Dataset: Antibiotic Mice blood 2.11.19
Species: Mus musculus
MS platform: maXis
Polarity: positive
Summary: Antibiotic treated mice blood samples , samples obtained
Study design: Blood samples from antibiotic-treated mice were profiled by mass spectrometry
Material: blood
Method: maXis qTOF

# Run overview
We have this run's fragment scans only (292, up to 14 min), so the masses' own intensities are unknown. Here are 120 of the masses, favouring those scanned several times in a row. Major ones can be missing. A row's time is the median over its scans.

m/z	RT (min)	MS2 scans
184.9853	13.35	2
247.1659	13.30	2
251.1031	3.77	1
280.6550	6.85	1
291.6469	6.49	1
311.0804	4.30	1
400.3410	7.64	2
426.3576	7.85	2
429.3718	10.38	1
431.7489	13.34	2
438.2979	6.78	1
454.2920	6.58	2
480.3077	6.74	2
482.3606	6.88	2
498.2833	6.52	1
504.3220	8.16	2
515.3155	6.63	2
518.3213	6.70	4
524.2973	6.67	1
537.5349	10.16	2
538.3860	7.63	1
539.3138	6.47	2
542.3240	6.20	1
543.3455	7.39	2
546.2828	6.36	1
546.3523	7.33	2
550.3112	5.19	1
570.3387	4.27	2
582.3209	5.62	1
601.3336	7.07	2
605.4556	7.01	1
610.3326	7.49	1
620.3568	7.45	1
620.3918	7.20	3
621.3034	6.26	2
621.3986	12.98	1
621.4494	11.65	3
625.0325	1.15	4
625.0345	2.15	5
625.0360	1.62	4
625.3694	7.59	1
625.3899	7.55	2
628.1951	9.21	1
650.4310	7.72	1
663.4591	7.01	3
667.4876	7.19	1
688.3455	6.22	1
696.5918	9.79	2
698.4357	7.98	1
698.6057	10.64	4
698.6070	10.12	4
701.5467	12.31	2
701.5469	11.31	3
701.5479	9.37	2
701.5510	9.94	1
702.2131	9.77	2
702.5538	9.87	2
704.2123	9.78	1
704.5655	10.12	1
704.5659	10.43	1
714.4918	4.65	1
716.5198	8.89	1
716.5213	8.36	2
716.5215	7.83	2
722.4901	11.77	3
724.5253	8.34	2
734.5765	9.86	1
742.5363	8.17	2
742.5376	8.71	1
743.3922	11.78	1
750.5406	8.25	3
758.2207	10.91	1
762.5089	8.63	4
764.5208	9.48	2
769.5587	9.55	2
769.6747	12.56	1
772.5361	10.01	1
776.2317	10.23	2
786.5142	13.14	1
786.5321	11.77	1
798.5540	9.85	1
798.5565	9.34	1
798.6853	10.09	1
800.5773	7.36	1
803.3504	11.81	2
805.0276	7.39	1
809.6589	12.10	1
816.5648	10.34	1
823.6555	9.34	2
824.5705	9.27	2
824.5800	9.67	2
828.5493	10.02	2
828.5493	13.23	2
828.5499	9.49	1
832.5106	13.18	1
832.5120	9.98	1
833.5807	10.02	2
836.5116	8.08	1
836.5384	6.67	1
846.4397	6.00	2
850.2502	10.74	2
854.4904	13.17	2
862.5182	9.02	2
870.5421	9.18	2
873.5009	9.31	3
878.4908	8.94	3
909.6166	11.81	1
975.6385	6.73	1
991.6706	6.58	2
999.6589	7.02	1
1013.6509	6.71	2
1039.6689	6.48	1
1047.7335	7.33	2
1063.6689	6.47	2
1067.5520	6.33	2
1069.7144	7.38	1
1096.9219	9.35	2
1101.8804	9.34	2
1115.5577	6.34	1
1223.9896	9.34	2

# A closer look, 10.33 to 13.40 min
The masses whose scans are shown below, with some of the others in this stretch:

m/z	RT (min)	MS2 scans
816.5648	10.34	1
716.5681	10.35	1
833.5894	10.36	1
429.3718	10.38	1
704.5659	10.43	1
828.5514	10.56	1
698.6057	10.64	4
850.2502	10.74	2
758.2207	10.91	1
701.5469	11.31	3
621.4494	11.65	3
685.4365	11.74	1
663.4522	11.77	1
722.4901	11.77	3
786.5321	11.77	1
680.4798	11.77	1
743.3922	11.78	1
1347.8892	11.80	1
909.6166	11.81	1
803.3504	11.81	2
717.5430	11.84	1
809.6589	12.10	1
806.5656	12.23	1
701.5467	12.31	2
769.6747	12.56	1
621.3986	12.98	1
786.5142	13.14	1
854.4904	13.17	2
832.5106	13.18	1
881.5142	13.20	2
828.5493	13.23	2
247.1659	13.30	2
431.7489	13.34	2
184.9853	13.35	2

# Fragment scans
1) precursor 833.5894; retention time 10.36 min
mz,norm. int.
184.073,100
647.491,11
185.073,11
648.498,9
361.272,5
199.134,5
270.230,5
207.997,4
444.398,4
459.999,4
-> Tentatively the lipid PC 40:7 (C48H82NO8P, [M+H]+). What was isolated is the M+1 isotope of that ion.

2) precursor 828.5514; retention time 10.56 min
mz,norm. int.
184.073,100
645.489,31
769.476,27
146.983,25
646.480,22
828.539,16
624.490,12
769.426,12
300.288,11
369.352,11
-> Neutral losses: C3H9N to 769.476. Ion formula probably C48H79NO8P+.

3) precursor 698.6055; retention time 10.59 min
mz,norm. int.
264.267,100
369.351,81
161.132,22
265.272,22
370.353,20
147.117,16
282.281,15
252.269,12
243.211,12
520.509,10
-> Ion formula probably C45H80NO4+. A better scan would help confirm this.

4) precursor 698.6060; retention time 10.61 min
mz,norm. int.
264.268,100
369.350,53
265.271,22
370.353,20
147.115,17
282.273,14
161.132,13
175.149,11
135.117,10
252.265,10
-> Ion formula probably C45H80NO4+.

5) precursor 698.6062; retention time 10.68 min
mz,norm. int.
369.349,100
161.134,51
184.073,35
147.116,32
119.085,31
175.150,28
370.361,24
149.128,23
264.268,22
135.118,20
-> By mass alone: 135.118 C10H15+.

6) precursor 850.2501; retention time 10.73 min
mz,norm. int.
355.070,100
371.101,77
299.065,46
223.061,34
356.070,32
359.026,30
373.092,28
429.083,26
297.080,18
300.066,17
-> Likely siloxane background ion.

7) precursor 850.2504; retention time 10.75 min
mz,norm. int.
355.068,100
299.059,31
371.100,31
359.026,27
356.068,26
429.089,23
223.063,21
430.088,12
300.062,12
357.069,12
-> Likely siloxane background ion.

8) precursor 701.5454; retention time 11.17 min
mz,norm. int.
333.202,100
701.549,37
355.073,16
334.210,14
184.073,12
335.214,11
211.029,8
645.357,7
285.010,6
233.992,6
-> Ion formula probably C45H74NaO4+. A better scan would help confirm this.

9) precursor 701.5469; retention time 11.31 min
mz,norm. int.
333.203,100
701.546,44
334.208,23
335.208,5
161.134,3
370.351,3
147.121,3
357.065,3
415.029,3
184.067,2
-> Tentatively the lipid CE 18:3;O2 (C45H74O4, [M+Na]+). Another ion of the same compound would help confirm this.

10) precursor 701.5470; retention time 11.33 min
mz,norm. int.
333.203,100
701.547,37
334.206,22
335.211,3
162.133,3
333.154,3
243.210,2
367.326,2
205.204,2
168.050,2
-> Tentatively the lipid CE 18:3;O2 (C45H74O4, [M+Na]+). Another ion of the same compound would help confirm this.

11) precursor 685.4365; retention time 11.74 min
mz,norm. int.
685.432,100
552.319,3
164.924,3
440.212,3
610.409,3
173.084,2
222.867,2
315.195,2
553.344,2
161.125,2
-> Composition C42H63NaO4P+; not identified further. Another ion of the same compound would help confirm this.

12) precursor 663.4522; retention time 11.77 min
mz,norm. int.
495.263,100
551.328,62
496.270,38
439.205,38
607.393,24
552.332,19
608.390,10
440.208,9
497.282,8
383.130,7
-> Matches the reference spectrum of Tris(2,4-di-tert-butylphenyl)phosphate. Formula C42H63O4P, ion [M+H]+, structure c1c(C(C)(C)C)ccc(OP(=O)(Oc2ccc(C(C)(C)C)cc2C(C)(C)C)Oc2ccc(C(C)(C)C)cc2C(C)(C)C)c1C(C)(C)C.

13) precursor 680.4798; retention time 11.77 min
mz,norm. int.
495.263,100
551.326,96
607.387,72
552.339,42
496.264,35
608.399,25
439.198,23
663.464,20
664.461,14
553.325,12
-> Comes out with scan 12, and the two masses fit one molecule, C42H63O4P, as [M+H]+ there and [M+NH4]+ here. [M+NH4]+ of C42H63O4P, probably Tris(2,4-di-tert-butylphenyl)phosphate, CC(C)(C)c1ccc(OP(=O)(Oc2ccc(C(C)(C)C)cc2C(C)(C)C)Oc2ccc(C(C)(C)C)cc2C(C)(C)C)c(C(C)(C)C)c1.
Ranked candidates for C42H63O4P [M+NH4]+:
  78% Tris(2,4-di-tert-butylphenyl)phosphate, CC(C)(C)c1ccc(OP(=O)(Oc2ccc(C(C)(C)C)cc2C(C)(C)C)Oc2ccc(C(C)(C)C)cc2C(C)(C)C)c(C(C)(C)C)c1
  22% not listed

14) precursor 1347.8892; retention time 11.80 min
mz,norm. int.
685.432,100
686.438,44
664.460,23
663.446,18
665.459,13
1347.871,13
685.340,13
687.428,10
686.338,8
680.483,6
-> Appears at about the same time as scan 12, and the two masses fit one molecule, C42H63O4P, as [M+H]+ there and [2M+Na]+ here. The ion is then C84H126NaO8P2+.

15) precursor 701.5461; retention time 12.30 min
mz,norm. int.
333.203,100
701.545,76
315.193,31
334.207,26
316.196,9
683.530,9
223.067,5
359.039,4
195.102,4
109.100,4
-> C45H74NaO4+; most likely C45H74O4 as [M+Na]+. No structure assigned. A better scan would help confirm this.

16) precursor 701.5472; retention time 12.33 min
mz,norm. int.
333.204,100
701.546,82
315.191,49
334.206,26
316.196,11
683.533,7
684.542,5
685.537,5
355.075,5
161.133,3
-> C45H74NaO4+; most likely C45H74O4 as [M+Na]+. No structure assigned. A better scan would help confirm this.

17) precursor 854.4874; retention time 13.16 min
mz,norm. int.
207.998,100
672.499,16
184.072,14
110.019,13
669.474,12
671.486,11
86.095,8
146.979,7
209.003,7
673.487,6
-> Tentatively the lipid PS 40:8 (C46H74NO10P, [M+Na]+). A better scan would help confirm this.

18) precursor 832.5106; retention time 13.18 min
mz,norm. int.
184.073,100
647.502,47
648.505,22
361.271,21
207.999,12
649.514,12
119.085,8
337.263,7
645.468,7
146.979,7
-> Elutes with scan 17, and together they fit one molecule, C46H74NO10P, as [M+Na]+ there and [M+H]+ here. So this ion is probably C46H75NO10P+.

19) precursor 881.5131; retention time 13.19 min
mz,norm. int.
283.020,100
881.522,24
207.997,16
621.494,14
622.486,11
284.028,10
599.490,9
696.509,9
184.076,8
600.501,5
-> C45H79NaO13P+; most likely C45H79O13P as [M+Na]+. No structure assigned. Class: Glycerophospholipids.

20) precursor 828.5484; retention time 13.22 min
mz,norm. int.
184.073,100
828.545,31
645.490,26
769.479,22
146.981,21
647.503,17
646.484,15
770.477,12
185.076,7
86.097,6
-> Neutral losses: C3H9N to 769.479. Ion formula probably C46H80NNaO8P+. Class: Glycerophospholipids.

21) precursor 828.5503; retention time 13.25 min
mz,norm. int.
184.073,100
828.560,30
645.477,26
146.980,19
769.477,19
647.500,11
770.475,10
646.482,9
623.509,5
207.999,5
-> Neutral losses: C3H9N to 769.477. Ion formula probably C46H80NNaO8P+. Class: Glycerophospholipids.

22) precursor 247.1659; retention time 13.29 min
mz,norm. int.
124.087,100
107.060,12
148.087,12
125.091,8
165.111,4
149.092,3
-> Ion formula probably C12H19N6+.

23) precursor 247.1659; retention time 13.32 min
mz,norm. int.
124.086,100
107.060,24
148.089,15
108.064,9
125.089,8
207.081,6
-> Ion formula probably C12H19N6+. A better scan would help confirm this.

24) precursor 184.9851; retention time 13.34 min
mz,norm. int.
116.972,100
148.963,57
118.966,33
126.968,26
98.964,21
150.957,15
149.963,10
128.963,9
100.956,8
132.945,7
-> Likely inorganic or metal-containing ion.

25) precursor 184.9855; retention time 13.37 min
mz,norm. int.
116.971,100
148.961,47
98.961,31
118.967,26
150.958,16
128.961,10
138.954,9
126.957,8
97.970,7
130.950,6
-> Likely inorganic or metal-containing ion.

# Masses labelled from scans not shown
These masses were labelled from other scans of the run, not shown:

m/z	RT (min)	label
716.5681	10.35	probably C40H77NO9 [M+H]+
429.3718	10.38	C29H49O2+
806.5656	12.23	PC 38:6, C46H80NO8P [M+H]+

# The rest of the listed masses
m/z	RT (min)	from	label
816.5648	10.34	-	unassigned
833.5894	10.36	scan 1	perhaps an isotope peak of C48H83NO8P+
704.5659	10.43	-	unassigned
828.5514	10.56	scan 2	tentatively C48H79NO8P+
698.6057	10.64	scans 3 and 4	tentatively C45H80NO4+
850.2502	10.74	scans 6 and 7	probably a siloxane background ion
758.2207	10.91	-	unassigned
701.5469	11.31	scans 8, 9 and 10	tentatively CE 18:3;O2, C45H74O4 [M+Na]+
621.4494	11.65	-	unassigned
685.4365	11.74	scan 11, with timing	probably [M+Na]+ of the molecule that gives 663.4522 (putatively Tris(2,4-di-tert-butylphenyl)phosphate), usually a lab contaminant
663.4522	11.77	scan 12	putatively Tris(2,4-di-tert-butylphenyl)phosphate, C42H63O4P [M+H]+, usually a lab contaminant
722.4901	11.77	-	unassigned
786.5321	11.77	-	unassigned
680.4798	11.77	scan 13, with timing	probably [M+NH4]+ of the molecule that gives 663.4522 (putatively Tris(2,4-di-tert-butylphenyl)phosphate), usually a lab contaminant
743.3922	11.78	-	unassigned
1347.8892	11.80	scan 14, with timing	probably [2M+Na]+ of the molecule that gives 663.4522 (putatively Tris(2,4-di-tert-butylphenyl)phosphate), usually a lab contaminant
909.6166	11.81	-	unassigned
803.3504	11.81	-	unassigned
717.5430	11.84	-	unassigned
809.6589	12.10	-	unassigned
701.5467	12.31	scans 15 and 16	probably C45H74O4 [M+Na]+
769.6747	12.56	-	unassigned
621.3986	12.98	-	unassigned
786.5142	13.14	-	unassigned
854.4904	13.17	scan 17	tentatively PS 40:8, C46H74NO10P [M+Na]+
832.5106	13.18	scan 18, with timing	probably [M+H]+ of the molecule that gives 854.4904 (tentatively PS 40:8)
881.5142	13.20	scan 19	probably C45H79O13P [M+Na]+
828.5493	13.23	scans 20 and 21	tentatively C46H80NNaO8P+
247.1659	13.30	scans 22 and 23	tentatively C12H19N6+
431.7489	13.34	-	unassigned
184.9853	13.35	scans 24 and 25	probably an inorganic or metal-containing ion

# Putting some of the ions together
- At 11.77 min, 4 masses probably come from one molecule, putatively Tris(2,4-di-tert-butylphenyl)phosphate (C42H63O4P), usually a lab contaminant: 663.4522 [M+H]+, 685.4365 [M+Na]+, 680.4798 [M+NH4]+ and 1347.8892 [2M+Na]+.
- At 13.17 min, 2 masses probably come from one molecule, tentatively PS 40:8 (C46H74NO10P): 854.4904 [M+Na]+ and 832.5106 [M+H]+.